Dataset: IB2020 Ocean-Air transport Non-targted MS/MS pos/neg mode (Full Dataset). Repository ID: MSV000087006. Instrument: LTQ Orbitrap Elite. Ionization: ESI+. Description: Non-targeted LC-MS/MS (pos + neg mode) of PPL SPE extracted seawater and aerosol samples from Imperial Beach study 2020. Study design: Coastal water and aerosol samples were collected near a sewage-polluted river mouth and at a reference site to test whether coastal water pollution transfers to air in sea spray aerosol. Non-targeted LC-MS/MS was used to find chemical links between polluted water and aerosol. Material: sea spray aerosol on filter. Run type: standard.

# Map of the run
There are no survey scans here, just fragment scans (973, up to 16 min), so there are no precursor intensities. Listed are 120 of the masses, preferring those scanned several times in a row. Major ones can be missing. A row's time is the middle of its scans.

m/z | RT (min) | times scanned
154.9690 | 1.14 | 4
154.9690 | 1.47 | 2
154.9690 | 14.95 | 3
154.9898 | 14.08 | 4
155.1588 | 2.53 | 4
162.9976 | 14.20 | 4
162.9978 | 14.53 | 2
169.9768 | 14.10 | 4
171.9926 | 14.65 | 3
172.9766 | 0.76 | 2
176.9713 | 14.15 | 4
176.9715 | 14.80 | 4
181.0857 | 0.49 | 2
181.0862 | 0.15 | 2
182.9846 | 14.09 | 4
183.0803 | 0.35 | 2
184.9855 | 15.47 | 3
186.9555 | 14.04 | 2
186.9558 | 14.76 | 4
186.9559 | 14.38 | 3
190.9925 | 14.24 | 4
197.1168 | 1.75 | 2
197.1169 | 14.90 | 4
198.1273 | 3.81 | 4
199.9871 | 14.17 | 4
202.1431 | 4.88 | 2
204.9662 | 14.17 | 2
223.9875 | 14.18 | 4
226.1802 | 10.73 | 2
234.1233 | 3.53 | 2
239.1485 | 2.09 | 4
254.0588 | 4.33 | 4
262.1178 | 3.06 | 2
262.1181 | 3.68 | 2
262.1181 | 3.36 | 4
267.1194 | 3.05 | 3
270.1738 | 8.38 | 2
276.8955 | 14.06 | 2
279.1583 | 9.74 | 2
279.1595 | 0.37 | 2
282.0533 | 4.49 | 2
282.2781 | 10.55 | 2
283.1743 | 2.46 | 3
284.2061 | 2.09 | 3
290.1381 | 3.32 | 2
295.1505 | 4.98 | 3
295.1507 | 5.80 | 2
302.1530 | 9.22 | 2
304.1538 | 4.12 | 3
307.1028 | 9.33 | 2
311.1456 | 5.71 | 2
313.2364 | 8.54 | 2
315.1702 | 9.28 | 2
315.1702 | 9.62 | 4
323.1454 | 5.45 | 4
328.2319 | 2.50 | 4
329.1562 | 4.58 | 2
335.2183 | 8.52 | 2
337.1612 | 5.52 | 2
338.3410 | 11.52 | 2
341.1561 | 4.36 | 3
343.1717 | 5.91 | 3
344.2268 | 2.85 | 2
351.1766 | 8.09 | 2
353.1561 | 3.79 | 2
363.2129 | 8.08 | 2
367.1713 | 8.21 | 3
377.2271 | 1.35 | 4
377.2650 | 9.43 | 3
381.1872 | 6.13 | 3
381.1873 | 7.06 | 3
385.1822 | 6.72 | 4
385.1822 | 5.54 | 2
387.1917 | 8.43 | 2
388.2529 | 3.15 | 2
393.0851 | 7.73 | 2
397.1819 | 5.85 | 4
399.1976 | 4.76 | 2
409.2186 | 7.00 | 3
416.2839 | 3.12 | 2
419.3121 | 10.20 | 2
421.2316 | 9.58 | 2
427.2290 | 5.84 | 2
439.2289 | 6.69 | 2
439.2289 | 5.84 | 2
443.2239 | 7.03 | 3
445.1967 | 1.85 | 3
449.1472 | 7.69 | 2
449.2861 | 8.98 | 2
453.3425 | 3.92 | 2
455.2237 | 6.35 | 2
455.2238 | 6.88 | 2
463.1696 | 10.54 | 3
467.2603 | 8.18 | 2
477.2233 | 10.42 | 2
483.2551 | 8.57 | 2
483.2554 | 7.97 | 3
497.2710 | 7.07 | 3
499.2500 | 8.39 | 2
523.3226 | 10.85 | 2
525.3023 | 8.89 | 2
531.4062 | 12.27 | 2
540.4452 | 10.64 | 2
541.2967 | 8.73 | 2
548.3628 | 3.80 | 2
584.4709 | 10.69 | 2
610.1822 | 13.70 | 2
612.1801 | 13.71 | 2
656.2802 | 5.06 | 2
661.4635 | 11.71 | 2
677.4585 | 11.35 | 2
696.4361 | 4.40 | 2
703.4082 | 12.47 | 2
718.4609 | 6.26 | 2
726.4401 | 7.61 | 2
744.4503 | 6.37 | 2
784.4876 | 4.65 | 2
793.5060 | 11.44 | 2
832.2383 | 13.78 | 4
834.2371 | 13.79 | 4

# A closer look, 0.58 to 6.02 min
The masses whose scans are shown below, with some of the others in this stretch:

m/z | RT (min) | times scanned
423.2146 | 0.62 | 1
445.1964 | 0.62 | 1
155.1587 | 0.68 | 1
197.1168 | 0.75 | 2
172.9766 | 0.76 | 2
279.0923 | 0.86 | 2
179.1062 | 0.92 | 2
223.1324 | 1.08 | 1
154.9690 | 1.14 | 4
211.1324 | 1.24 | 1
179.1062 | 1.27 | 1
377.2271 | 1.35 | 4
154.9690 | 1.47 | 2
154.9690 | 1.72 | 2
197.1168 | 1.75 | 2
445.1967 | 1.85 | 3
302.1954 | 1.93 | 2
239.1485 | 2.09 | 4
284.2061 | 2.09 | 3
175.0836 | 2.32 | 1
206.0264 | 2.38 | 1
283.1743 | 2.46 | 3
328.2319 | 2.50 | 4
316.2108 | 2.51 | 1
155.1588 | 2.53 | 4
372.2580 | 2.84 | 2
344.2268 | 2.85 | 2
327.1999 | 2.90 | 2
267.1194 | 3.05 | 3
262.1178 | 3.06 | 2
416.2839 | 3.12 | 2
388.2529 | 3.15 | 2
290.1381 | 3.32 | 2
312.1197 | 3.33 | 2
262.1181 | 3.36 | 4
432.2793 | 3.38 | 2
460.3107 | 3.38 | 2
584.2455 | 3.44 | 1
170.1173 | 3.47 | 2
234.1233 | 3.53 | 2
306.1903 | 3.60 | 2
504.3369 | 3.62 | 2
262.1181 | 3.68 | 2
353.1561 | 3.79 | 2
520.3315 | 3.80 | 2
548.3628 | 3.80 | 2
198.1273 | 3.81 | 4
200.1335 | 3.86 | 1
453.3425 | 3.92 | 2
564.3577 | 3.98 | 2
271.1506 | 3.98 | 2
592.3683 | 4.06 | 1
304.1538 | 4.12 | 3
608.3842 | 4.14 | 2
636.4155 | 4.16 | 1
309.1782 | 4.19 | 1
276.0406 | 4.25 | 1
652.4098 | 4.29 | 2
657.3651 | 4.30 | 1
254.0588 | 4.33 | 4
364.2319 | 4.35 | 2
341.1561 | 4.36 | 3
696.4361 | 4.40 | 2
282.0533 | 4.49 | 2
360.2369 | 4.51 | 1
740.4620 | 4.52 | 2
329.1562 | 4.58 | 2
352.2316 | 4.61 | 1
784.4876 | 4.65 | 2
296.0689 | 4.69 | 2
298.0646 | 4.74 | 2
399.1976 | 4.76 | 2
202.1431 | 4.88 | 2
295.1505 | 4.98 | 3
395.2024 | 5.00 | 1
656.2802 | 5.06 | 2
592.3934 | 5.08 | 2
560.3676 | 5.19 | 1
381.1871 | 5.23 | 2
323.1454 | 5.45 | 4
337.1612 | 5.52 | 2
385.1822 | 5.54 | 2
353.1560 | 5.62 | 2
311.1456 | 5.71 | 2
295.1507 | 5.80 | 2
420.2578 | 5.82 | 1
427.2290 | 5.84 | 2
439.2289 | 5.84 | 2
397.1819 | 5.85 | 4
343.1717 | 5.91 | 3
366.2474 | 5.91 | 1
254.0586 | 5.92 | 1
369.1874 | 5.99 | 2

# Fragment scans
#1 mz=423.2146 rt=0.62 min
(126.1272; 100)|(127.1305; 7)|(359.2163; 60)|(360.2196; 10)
Tentatively Lincomycin sulfoxide, CCCC1CC(C(=O)NC(C(C)O)C2OC([S+](C)[O-])C(O)C(O)C2O)N(C)C1 or a related isomer (C18H34N2O7S, [M+H]+). Likely class: Carboxylic acids and derivatives.
Possible structures for C18H34N2O7S [M+H]+ (probability):
  Lincomycin sulfoxide, CCCC1CC(C(=O)NC(C(C)O)C2OC([S+](C)[O-])C(O)C(O)C2O)N(C)C1 0.32
  CCCC1CC(NC(=O)C(C(C)O)C2OC([S+](C)[O-])C(O)C(O)C2O)N(C)C1 0.04
  other 0.64
Assigned peaks:
  126.1272 = C8H16N+
  359.2163 = C17H31N2O6+ (loss of CH4OS)

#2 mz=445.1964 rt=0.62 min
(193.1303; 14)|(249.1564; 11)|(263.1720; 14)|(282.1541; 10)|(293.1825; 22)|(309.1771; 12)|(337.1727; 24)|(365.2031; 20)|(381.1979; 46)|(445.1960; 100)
Elutes with scan 1, and together they fit one molecule, C18H34N2O7S, as [M+H]+ there and [M+Na]+ here. Tentatively Lincomycin sulfoxide, CCCC1CC(C(=O)NC(C(C)O)C2OC([S+](C)[O-])C(O)C(O)C2O)N(C)C1 or a related isomer (C18H34N2O7S, [M+Na]+).
Possible structures for C18H34N2O7S [M+Na]+ (probability):
  Lincomycin sulfoxide, CCCC1CC(C(=O)NC(C(C)O)C2OC([S+](C)[O-])C(O)C(O)C2O)N(C)C1 0.30
  other 0.70
Assigned peaks:
  193.1303 = C9H18N2NaO+
  249.1564 = C12H22N2NaO2+
  263.1720 = C13H24N2NaO2+
  282.1541 = C11H24NO7+
  293.1825 = C14H26N2NaO3+
  309.1771 = C14H26N2NaO4+
  337.1727 = C15H26N2NaO5+
  365.2031 = C17H30N2NaO5+ (loss of CH4O2S)
  381.1979 = C17H30N2NaO6+ (loss of CH4OS)
  445.1960 = C18H34N2NaO7S+ precursor

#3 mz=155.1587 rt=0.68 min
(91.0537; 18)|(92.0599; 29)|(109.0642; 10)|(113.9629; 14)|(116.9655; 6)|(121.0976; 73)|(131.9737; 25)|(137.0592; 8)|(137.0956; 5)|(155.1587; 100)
Formula: undetermined. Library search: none.

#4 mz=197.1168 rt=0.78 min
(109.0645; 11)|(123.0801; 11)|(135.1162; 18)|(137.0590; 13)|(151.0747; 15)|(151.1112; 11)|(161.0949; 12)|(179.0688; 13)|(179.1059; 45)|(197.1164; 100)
Ion formula C11H17O3+; adduct and structure open.
Assigned peaks:
  109.0645 = C7H9O+ (loss of C4H8O2)
  123.0801 = C8H11O+ (loss of C3H6O2)
  135.1162 = C10H15+ (loss of CH2O3)
  137.0590 = C8H9O2+ (loss of C3H8O)
  151.0747 = C9H11O2+ (loss of C2H6O)
  151.1112 = C10H15O+ (loss of CH2O2)
  161.0949 = C11H13O+ (loss of 2 H2O)
  179.1059 = C11H15O2+ (loss of H2O)
  197.1164 = C11H17O3+ precursor

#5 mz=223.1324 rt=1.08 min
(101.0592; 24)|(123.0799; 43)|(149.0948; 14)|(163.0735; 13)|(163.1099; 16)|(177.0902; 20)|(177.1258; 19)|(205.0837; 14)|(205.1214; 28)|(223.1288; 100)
Losses from the precursor: H2O to 205.1214, CH2O2 to 177.1258, C2H6O to 177.0902. Candidate ion formulas, none certain: C13H19O3+, score 0.84. If C13H19O3+: fragment formulas: 205.1214 C13H17O2+, 177.1258 C12H17O+, 177.0902 C11H13O2+, 149.0948 C10H13O+, 123.0799 C8H11O+, 101.0592 C5H9O2+. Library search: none.

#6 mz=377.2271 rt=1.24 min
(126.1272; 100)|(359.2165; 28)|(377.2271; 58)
Best ion formula, uncertain: C17H33N2O7+.
Possible structures for C17H32N2O7 [M+H]+ (probability):
  CCCC1CC(C(=O)NC(C(C)O)C2OC(O)C(O)C(O)C2O)N(C)C1 0.42
  other 0.58
Assigned peaks:
  126.1272 = C8H16N+
  359.2165 = C17H31N2O6+ (loss of H2O)
  377.2271 = C17H33N2O7+ precursor

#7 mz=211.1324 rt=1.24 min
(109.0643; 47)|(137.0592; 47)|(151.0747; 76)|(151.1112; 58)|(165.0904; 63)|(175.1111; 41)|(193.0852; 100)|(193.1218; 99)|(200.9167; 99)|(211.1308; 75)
Losses from the precursor: H2O to 193.1218, 2 H2O to 175.1111, C2H6O to 165.0904, C2H4O2 to 151.1112. Low-mass fragments fit 151.1112 C10H15O+, 109.0643 C7H9O+. Formula: undetermined. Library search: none.

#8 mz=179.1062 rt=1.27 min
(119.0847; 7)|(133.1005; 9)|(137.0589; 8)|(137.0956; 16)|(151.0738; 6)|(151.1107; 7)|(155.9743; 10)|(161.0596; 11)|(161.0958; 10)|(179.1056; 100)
Ion formula C11H15O2+; adduct and structure open.
Assigned peaks:
  119.0847 = C9H11+ (loss of C2H4O2)
  133.1005 = C10H13+ (loss of CH2O2)
  137.0589 = C8H9O2+ (loss of C3H6)
  137.0956 = C9H13O+ (loss of C2H2O)
  151.0738 = C9H11O2+ (loss of C2H4)
  151.1107 = C10H15O+ (loss of CO)
  161.0958 = C11H13O+ (loss of H2O)
  179.1056 = C11H15O2+ precursor

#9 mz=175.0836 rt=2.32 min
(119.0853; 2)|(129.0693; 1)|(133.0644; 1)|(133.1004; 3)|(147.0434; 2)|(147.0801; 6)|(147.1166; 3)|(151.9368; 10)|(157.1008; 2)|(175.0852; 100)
Ion formula C8H12N2NaO+; adduct and structure open. Another ion of the same compound would help confirm this.

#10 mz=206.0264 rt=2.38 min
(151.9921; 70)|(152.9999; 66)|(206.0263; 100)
Best ion formula, uncertain: C10H8NO2S+. Another ion of the same compound would help confirm this.
Assigned peaks:
  151.9921 = C7H4O2S+•
  152.9999 = C7H5O2S+ (loss of C3H3N)
  206.0263 = C10H8NO2S+ precursor

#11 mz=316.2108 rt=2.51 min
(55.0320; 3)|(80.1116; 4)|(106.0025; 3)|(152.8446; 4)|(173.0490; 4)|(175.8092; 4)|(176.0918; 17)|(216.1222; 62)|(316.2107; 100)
Best ion formula, uncertain: C16H30NO5+.
Possible structures for C16H29NO5 [M+H]+ (probability):
  C=C(CC(=O)OC)OOCCN1C(C)(C)CC(O)CC1(C)C 0.14
  COC(=O)CCC(=O)OCCN1C(C)(C)CC(O)CC1(C)C 0.07
  other 0.79
Assigned peaks:
  176.0918 = C7H14NO4+
  216.1222 = C10H18NO4+
  316.2107 = C16H30NO5+ precursor

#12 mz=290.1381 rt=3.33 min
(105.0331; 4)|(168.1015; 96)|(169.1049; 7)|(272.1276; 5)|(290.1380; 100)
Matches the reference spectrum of Benzoylecgonine. Formula C16H19NO4, ion [M+H]+, structure CN1C2CCC1C(C(=O)O)C(OC(=O)c1ccccc1)C2. Stereochemistry is not determined. Compound class: Benzenoids > Benzene and substituted derivatives.
Assigned peaks:
  105.0331 = C7H5O+ benzoyl
  168.1015 = C9H14NO2+ (piece *C1CC2CCC(C1C(=O)O)N2C)
  272.1276 = C16H18NO3+ (loss of H2O)
  290.1380 = C16H20NO4+ precursor

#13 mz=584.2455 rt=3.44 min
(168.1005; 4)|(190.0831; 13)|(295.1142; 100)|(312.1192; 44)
Best ion formula, uncertain: C29H39NNaO10+.
Assigned peaks:
  190.0831 = C9H13NNaO2+
  295.1142 = C13H20NaO6+
  312.1192 = C16H19NNaO4+

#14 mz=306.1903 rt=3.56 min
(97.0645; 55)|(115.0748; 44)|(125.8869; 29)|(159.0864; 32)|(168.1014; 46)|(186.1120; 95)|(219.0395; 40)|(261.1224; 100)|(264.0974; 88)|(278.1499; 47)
Best ion formula, uncertain: C14H28NO6+. A better scan would help confirm this.

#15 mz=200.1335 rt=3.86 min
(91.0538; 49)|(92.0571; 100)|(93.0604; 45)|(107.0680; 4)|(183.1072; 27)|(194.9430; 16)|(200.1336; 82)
Losses from the precursor: NH3 to 183.1072. Formula: undetermined. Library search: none.

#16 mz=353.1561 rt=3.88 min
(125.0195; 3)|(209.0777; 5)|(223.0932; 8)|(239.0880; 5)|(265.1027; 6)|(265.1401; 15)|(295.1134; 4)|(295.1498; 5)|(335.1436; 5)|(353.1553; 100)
Best ion formula, uncertain: C16H26NaO7+.
Possible structures for C16H26O7 [M+Na]+ (probability):
  tetranor-PGFM, O=C(O)CCCCC(=O)CCC1C(O)CC(O)C1CCC(=O)O 0.15
  other 0.85
Assigned peaks:
  125.0195 = C4H6NaO3+
  209.0777 = C9H14NaO4+
  223.0932 = C10H16NaO4+
  239.0880 = C10H16NaO5+
  265.1027 = C12H18NaO5+ (loss of C4H8O2)
  265.1401 = C13H22NaO4+ (loss of C3H4O3)
  295.1134 = C13H20NaO6+ (loss of C3H6O)
  295.1498 = C14H24NaO5+ (loss of C2H2O2)
  353.1553 = C16H26NaO7+ precursor

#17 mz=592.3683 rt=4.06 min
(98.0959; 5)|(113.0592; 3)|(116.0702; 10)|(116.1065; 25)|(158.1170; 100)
Low-mass fragments fit 158.1170 C8H16NO2+, 116.1065 C6H14NO+, 116.0702 C5H10NO2+, 98.0959 C6H12N+. Candidate ion formulas, none certain: C29H54NO11+, score 0.82. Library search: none.

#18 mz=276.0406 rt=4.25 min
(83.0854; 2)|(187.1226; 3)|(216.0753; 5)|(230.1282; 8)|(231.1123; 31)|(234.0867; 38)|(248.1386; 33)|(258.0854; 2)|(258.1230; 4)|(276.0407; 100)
Ion formula C10H11N3NaO3S+; adduct and structure open. Another ion of the same compound would help confirm this.

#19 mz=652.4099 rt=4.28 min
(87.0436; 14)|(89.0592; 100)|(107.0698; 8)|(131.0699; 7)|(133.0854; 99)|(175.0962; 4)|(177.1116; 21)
Formula C28H58O15, ion [M+NH4]+. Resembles HO-PEG14-OH (O(CCO)CCOCCOCCOCCOCCOCCOCCOCCOCCOCCOCCOCCOCCO) but not peak for peak; possibly an isomer.
Assigned peaks:
  87.0436 = C4H7O2+
  89.0592 = C4H9O2+
  131.0699 = C6H11O3+
  133.0854 = C6H13O3+
  175.0962 = C8H15O4+
  177.1116 = C8H17O4+

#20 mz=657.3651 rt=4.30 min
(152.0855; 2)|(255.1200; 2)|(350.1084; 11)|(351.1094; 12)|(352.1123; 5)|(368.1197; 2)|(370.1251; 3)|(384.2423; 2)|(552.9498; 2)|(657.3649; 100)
Appears at about the same time as scan 19, and together they fit one molecule, C28H58O15, as [M+NH4]+ there and [M+Na]+ here. The ion is then C28H58NaO15+.

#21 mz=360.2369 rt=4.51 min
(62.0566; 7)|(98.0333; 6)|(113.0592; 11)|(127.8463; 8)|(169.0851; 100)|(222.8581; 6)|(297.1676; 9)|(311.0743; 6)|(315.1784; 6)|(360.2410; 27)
Ion formula C18H34NO6+; adduct and structure open. A better scan would help confirm this.
Assigned peaks:
  113.0592 = C6H9O2+
  169.0851 = C9H13O3+
  297.1676 = C16H25O5+
  315.1784 = C16H27O6+ (loss of C2H7N)

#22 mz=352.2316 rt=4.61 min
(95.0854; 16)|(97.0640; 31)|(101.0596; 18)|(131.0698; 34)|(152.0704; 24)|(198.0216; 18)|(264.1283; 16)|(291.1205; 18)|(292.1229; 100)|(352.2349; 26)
Low-mass fragments fit 152.0704 C8H10NO2+, 131.0698 C6H11O3+, 101.0596 C5H9O2+, 97.0640 C6H9O+, 95.0854 C7H11+. Formula: undetermined. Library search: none.

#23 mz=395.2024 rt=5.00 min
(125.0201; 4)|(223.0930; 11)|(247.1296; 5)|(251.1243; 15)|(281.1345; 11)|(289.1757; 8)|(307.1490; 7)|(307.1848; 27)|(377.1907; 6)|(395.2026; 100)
C19H32NaO7+; most likely C19H32O7 as [M+Na]+. No structure assigned.
Assigned peaks:
  125.0201 = C4H6NaO3+
  223.0930 = C10H16NaO4+
  247.1296 = C13H20NaO3+
  251.1243 = C12H20NaO4+
  281.1345 = C13H22NaO5+
  289.1757 = C16H26NaO3+
  377.1907 = C19H30NaO6+ (loss of H2O)
  395.2026 = C19H32NaO7+ precursor

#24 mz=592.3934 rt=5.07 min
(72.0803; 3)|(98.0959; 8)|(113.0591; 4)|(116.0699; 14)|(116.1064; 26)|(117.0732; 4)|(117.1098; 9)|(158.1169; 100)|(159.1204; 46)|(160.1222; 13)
Low-mass fragments fit 158.1169 C8H16NO2+, 116.1064 C6H14NO+, 116.0699 C5H10NO2+, 98.0959 C6H12N+. Formula: undetermined. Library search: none.

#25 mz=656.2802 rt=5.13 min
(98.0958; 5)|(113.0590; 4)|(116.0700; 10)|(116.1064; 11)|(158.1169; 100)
Low-mass fragments fit 158.1169 C8H16NO2+, 116.1064 C6H14NO+, 116.0700 C5H10NO2+, 98.0958 C6H12N+. Candidate ion formulas, none certain: C33H42N3O11+, score 0.14. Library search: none.

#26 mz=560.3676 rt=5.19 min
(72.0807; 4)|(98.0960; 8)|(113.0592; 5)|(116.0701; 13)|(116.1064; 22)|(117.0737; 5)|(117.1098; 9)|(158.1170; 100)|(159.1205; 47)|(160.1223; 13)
Low-mass fragments fit 158.1170 C8H16NO2+, 116.1064 C6H14NO+, 116.0701 C5H10NO2+, 113.0592 C6H9O2+, 98.0960 C6H12N+. Formula: undetermined. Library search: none.

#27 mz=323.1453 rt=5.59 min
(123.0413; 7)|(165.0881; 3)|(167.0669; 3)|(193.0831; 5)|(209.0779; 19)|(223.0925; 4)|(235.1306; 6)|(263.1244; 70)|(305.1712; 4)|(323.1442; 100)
C15H24NaO6+; most likely C15H24O6 as [M+Na]+. No structure assigned.
Assigned peaks:
  123.0413 = C5H8NaO2+
  165.0881 = C8H14NaO2+
  167.0669 = C7H12NaO3+
  193.0831 = C9H14NaO3+
  209.0779 = C9H14NaO4+
  223.0925 = C10H16NaO4+
  263.1244 = C13H20NaO4+ (loss of C2H4O2)
  323.1442 = C15H24NaO6+ precursor

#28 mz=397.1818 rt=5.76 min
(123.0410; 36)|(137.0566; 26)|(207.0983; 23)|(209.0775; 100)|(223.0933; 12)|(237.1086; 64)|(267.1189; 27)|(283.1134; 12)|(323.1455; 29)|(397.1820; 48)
C18H30NaO8+; most likely C18H30O8 as [M+Na]+. No structure assigned.
Assigned peaks:
  123.0410 = C5H8NaO2+
  137.0566 = C6H10NaO2+
  207.0983 = C10H16NaO3+
  209.0775 = C9H14NaO4+
  223.0933 = C10H16NaO4+
  237.1086 = C11H18NaO4+
  267.1189 = C12H20NaO5+
  283.1134 = C12H20NaO6+
  323.1455 = C15H24NaO6+ (loss of C3H6O2)
  397.1820 = C18H30NaO8+ precursor

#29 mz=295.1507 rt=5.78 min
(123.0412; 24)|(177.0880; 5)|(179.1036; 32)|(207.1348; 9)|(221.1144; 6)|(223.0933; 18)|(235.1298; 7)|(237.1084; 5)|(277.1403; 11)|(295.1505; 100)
Best ion formula, uncertain: C14H24NaO5+.
Assigned peaks:
  123.0412 = C5H8NaO2+
  177.0880 = C9H14NaO2+
  179.1036 = C9H16NaO2+
  207.1348 = C11H20NaO2+ (loss of C3H4O3)
  221.1144 = C11H18NaO3+ (loss of C3H6O2)
  223.0933 = C10H16NaO4+ (loss of C4H8O)
  235.1298 = C12H20NaO3+ (loss of C2H4O2)
  237.1084 = C11H18NaO4+ (loss of C3H6O)
  277.1403 = C14H22NaO4+ (loss of H2O)
  295.1505 = C14H24NaO5+ precursor

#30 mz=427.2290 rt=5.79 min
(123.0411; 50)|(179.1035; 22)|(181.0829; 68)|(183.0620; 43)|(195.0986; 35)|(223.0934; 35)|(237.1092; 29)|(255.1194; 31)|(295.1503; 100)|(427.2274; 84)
C20H36NaO8+; most likely C20H36O8 as [M+Na]+. No structure assigned.
Assigned peaks:
  123.0411 = C5H8NaO2+
  179.1035 = C9H16NaO2+
  181.0829 = C8H14NaO3+
  183.0620 = C7H12NaO4+
  195.0986 = C9H16NaO3+
  223.0934 = C10H16NaO4+
  237.1092 = C11H18NaO4+
  255.1194 = C11H20NaO5+
  295.1503 = C14H24NaO5+
  427.2274 = C20H36NaO8+ precursor

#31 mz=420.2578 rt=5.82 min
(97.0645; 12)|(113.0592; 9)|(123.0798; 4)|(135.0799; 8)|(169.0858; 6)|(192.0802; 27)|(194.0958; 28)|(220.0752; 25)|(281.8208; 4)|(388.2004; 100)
Ion formula C20H38NO8+; adduct and structure open. A better scan would help confirm this.

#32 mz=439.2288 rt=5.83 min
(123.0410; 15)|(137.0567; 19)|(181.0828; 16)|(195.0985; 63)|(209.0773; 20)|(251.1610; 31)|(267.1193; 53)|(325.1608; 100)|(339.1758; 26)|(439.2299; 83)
C21H36NaO8+; most likely C21H36O8 as [M+Na]+. No structure assigned.
Assigned peaks:
  123.0410 = C5H8NaO2+
  137.0567 = C6H10NaO2+
  181.0828 = C8H14NaO3+
  195.0985 = C9H16NaO3+
  209.0773 = C9H14NaO4+
  251.1610 = C13H24NaO3+
  267.1193 = C12H20NaO5+
  325.1608 = C15H26NaO6+
  339.1758 = C16H28NaO6+
  439.2299 = C21H36NaO8+ precursor

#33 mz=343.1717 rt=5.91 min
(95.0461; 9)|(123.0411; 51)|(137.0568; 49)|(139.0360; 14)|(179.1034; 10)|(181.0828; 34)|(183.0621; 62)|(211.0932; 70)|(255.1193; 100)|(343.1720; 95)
C15H28NaO7+; most likely C15H28O7 as [M+Na]+. No structure assigned.
Assigned peaks:
  95.0461 = C4H8NaO+
  123.0411 = C5H8NaO2+
  137.0568 = C6H10NaO2+
  139.0360 = C5H8NaO3+
  179.1034 = C9H16NaO2+
  181.0828 = C8H14NaO3+
  183.0621 = C7H12NaO4+
  211.0932 = C9H16NaO4+
  255.1193 = C11H20NaO5+ (loss of C4H8O2)
  343.1720 = C15H28NaO7+ precursor

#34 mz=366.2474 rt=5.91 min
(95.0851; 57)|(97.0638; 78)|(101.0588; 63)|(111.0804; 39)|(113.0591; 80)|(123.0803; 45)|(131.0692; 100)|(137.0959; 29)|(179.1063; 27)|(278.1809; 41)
Candidate ion formulas, none certain: C17H36NO7+, score 0.77. If C17H36NO7+: fragments: 179.1063 C11H15O2+, 137.0959 C9H13O+, 131.0692 C6H11O3+, 123.0803 C8H11O+, 113.0591 C6H9O2+, 111.0804 C7H11O+, 101.0588 C5H9O2+, 97.0638 C6H9O+, 95.0851 C7H11+. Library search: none.

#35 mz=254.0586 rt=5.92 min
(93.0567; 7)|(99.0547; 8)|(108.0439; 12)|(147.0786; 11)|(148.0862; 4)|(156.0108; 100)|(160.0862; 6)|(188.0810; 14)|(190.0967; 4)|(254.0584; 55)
C10H12N3O3S+; most likely C10H11N3O3S as [M+H]+. No structure assigned. Likely class: Benzene and substituted derivatives.
Assigned peaks:
  99.0547 = C4H7N2O+
  108.0439 = C6H6NO+
  147.0786 = C8H9N3+•
  156.0108 = C6H6NO2S+ (loss of C4H6N2O)
  160.0862 = C9H10N3+ (loss of CH2O3S)
  188.0810 = C10H10N3O+ (loss of H2O2S)
  254.0584 = C10H12N3O3S+ precursor

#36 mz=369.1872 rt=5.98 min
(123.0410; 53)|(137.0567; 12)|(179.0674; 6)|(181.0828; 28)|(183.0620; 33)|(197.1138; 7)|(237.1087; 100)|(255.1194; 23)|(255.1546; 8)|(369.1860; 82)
C17H30NaO7+; most likely C17H30O7 as [M+Na]+. No structure assigned.
Assigned peaks:
  123.0410 = C5H8NaO2+
  137.0567 = C6H10NaO2+
  179.0674 = C8H12NaO3+
  181.0828 = C8H14NaO3+
  183.0620 = C7H12NaO4+
  197.1138 = C9H18NaO3+
  237.1087 = C11H18NaO4+
  255.1194 = C11H20NaO5+
  255.1546 = C12H24NaO4+
  369.1860 = C17H30NaO7+ precursor

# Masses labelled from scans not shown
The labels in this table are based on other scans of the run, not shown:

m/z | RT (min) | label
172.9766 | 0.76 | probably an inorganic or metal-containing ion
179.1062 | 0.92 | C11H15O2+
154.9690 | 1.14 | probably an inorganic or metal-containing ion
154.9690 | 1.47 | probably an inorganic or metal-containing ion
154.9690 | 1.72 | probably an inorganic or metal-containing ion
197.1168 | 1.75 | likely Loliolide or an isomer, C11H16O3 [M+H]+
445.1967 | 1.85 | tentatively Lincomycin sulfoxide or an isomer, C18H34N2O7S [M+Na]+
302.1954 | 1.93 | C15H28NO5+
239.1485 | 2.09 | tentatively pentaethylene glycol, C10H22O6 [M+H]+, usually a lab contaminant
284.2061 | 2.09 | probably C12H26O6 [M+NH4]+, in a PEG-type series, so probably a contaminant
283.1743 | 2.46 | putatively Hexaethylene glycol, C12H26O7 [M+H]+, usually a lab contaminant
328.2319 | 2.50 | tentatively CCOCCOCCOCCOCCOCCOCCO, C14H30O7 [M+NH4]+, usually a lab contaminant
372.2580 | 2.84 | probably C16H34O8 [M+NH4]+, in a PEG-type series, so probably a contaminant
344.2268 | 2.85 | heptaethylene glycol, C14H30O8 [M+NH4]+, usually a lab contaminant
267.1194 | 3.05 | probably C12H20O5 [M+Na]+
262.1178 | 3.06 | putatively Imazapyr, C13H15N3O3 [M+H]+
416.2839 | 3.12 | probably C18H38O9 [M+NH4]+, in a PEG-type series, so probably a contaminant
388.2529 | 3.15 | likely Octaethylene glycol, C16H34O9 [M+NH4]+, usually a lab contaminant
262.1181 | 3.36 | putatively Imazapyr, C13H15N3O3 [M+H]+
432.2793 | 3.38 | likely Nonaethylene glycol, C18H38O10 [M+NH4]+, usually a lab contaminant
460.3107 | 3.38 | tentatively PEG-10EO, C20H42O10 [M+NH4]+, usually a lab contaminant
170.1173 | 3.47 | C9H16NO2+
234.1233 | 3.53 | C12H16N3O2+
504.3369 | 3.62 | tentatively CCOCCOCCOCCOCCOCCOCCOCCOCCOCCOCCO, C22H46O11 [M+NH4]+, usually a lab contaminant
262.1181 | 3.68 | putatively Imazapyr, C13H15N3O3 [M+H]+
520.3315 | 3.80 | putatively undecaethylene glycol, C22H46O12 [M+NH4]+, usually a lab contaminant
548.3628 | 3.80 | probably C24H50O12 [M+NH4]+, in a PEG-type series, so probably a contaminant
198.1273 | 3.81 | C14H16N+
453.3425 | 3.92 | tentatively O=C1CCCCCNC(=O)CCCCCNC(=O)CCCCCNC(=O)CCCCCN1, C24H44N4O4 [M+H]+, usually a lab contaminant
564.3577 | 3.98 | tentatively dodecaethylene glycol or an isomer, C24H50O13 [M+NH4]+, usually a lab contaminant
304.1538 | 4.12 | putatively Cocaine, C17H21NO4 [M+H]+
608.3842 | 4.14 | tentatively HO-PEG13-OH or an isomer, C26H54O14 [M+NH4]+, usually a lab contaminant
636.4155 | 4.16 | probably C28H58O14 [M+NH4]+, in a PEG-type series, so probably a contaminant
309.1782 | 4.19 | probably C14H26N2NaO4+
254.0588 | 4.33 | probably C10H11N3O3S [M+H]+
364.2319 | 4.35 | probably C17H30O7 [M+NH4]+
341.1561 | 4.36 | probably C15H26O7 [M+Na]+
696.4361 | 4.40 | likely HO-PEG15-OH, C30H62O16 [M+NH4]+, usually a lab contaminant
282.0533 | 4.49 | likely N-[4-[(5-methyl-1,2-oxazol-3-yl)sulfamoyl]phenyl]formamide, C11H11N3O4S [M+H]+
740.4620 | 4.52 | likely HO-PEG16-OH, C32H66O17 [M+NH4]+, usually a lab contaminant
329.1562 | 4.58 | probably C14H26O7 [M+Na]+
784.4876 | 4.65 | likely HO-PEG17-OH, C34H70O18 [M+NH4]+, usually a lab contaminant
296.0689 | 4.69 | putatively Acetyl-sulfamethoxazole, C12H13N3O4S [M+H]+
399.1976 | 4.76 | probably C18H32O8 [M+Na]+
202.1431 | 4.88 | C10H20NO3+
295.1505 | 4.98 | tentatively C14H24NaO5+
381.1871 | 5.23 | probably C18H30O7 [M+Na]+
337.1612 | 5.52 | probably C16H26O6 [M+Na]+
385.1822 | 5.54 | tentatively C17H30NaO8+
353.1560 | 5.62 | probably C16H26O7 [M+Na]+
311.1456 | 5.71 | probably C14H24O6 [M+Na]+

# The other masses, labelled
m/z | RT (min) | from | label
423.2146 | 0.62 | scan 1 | tentatively Lincomycin sulfoxide or an isomer, C18H34N2O7S [M+H]+
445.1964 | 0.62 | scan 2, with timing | probably [M+Na]+ of the molecule that gives 423.2146 (tentatively Lincomycin sulfoxide or an isomer)
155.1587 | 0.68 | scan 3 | unlabelled
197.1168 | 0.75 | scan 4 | C11H17O3+
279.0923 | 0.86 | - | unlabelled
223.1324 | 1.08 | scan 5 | unlabelled
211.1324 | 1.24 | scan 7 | unlabelled
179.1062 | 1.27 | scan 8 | C11H15O2+
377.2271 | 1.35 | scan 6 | tentatively C17H33N2O7+
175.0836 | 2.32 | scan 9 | probably C8H12N2NaO+
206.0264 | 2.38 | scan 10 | tentatively C10H8NO2S+
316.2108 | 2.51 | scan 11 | tentatively C16H30NO5+
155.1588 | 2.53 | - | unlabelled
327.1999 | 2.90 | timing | probably [M+H]+ of the molecule that gives 344.2268 (heptaethylene glycol), usually a lab contaminant
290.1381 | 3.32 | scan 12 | putatively Benzoylecgonine, C16H19NO4 [M+H]+
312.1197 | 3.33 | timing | probably [M+Na]+ of the molecule that gives 290.1381 (putatively Benzoylecgonine)
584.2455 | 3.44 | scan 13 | tentatively C29H39NNaO10+
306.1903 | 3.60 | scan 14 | tentatively C14H28NO6+
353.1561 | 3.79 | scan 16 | tentatively C16H26NaO7+
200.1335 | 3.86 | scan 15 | unlabelled
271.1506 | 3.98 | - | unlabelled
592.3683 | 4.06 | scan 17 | unlabelled
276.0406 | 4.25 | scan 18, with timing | probably [M+Na]+ of the molecule that gives 254.0588 (C10H11N3O3S)
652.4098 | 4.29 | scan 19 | tentatively HO-PEG14-OH or an isomer, C28H58O15 [M+NH4]+, usually a lab contaminant
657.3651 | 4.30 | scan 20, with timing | probably [M+Na]+ of the molecule that gives 652.4098 (tentatively HO-PEG14-OH or an isomer), usually a lab contaminant
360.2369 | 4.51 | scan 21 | probably C18H34NO6+
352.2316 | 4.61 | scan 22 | unlabelled
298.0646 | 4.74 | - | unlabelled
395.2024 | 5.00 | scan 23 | probably C19H32O7 [M+Na]+
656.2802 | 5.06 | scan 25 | unlabelled
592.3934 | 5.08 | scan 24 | unlabelled
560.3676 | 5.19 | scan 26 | unlabelled
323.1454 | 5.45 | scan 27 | probably C15H24O6 [M+Na]+
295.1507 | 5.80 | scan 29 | tentatively C14H24NaO5+
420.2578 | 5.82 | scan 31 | probably C20H38NO8+
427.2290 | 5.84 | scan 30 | probably C20H36O8 [M+Na]+
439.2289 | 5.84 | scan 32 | probably C21H36O8 [M+Na]+
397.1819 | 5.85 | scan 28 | probably C18H30O8 [M+Na]+
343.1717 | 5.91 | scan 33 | probably C15H28O7 [M+Na]+
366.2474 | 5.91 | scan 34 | unlabelled
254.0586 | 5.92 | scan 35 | probably C10H11N3O3S [M+H]+
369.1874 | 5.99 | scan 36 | probably C17H30O7 [M+Na]+

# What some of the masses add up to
- At 0.62 min, 2 masses probably come from one molecule, tentatively Lincomycin sulfoxide or an isomer (C18H34N2O7S): 423.2146 [M+H]+ and 445.1964 [M+Na]+.
- At 2.85 min, 2 masses probably come from one molecule, heptaethylene glycol (C14H30O8), usually a lab contaminant: 344.2268 [M+NH4]+ and 327.1999 [M+H]+.
- At 3.32 min, 2 masses probably come from one molecule, putatively Benzoylecgonine (C16H19NO4): 290.1381 [M+H]+ and 312.1197 [M+Na]+.
- At 4.29 min, 2 masses probably come from one molecule, tentatively HO-PEG14-OH or an isomer (C28H58O15), usually a lab contaminant: 652.4098 [M+NH4]+ and 657.3651 [M+Na]+.
- At 4.33 min, 2 masses probably come from one molecule, C10H11N3O3S: 254.0588 [M+H]+ and 276.0406 [M+Na]+.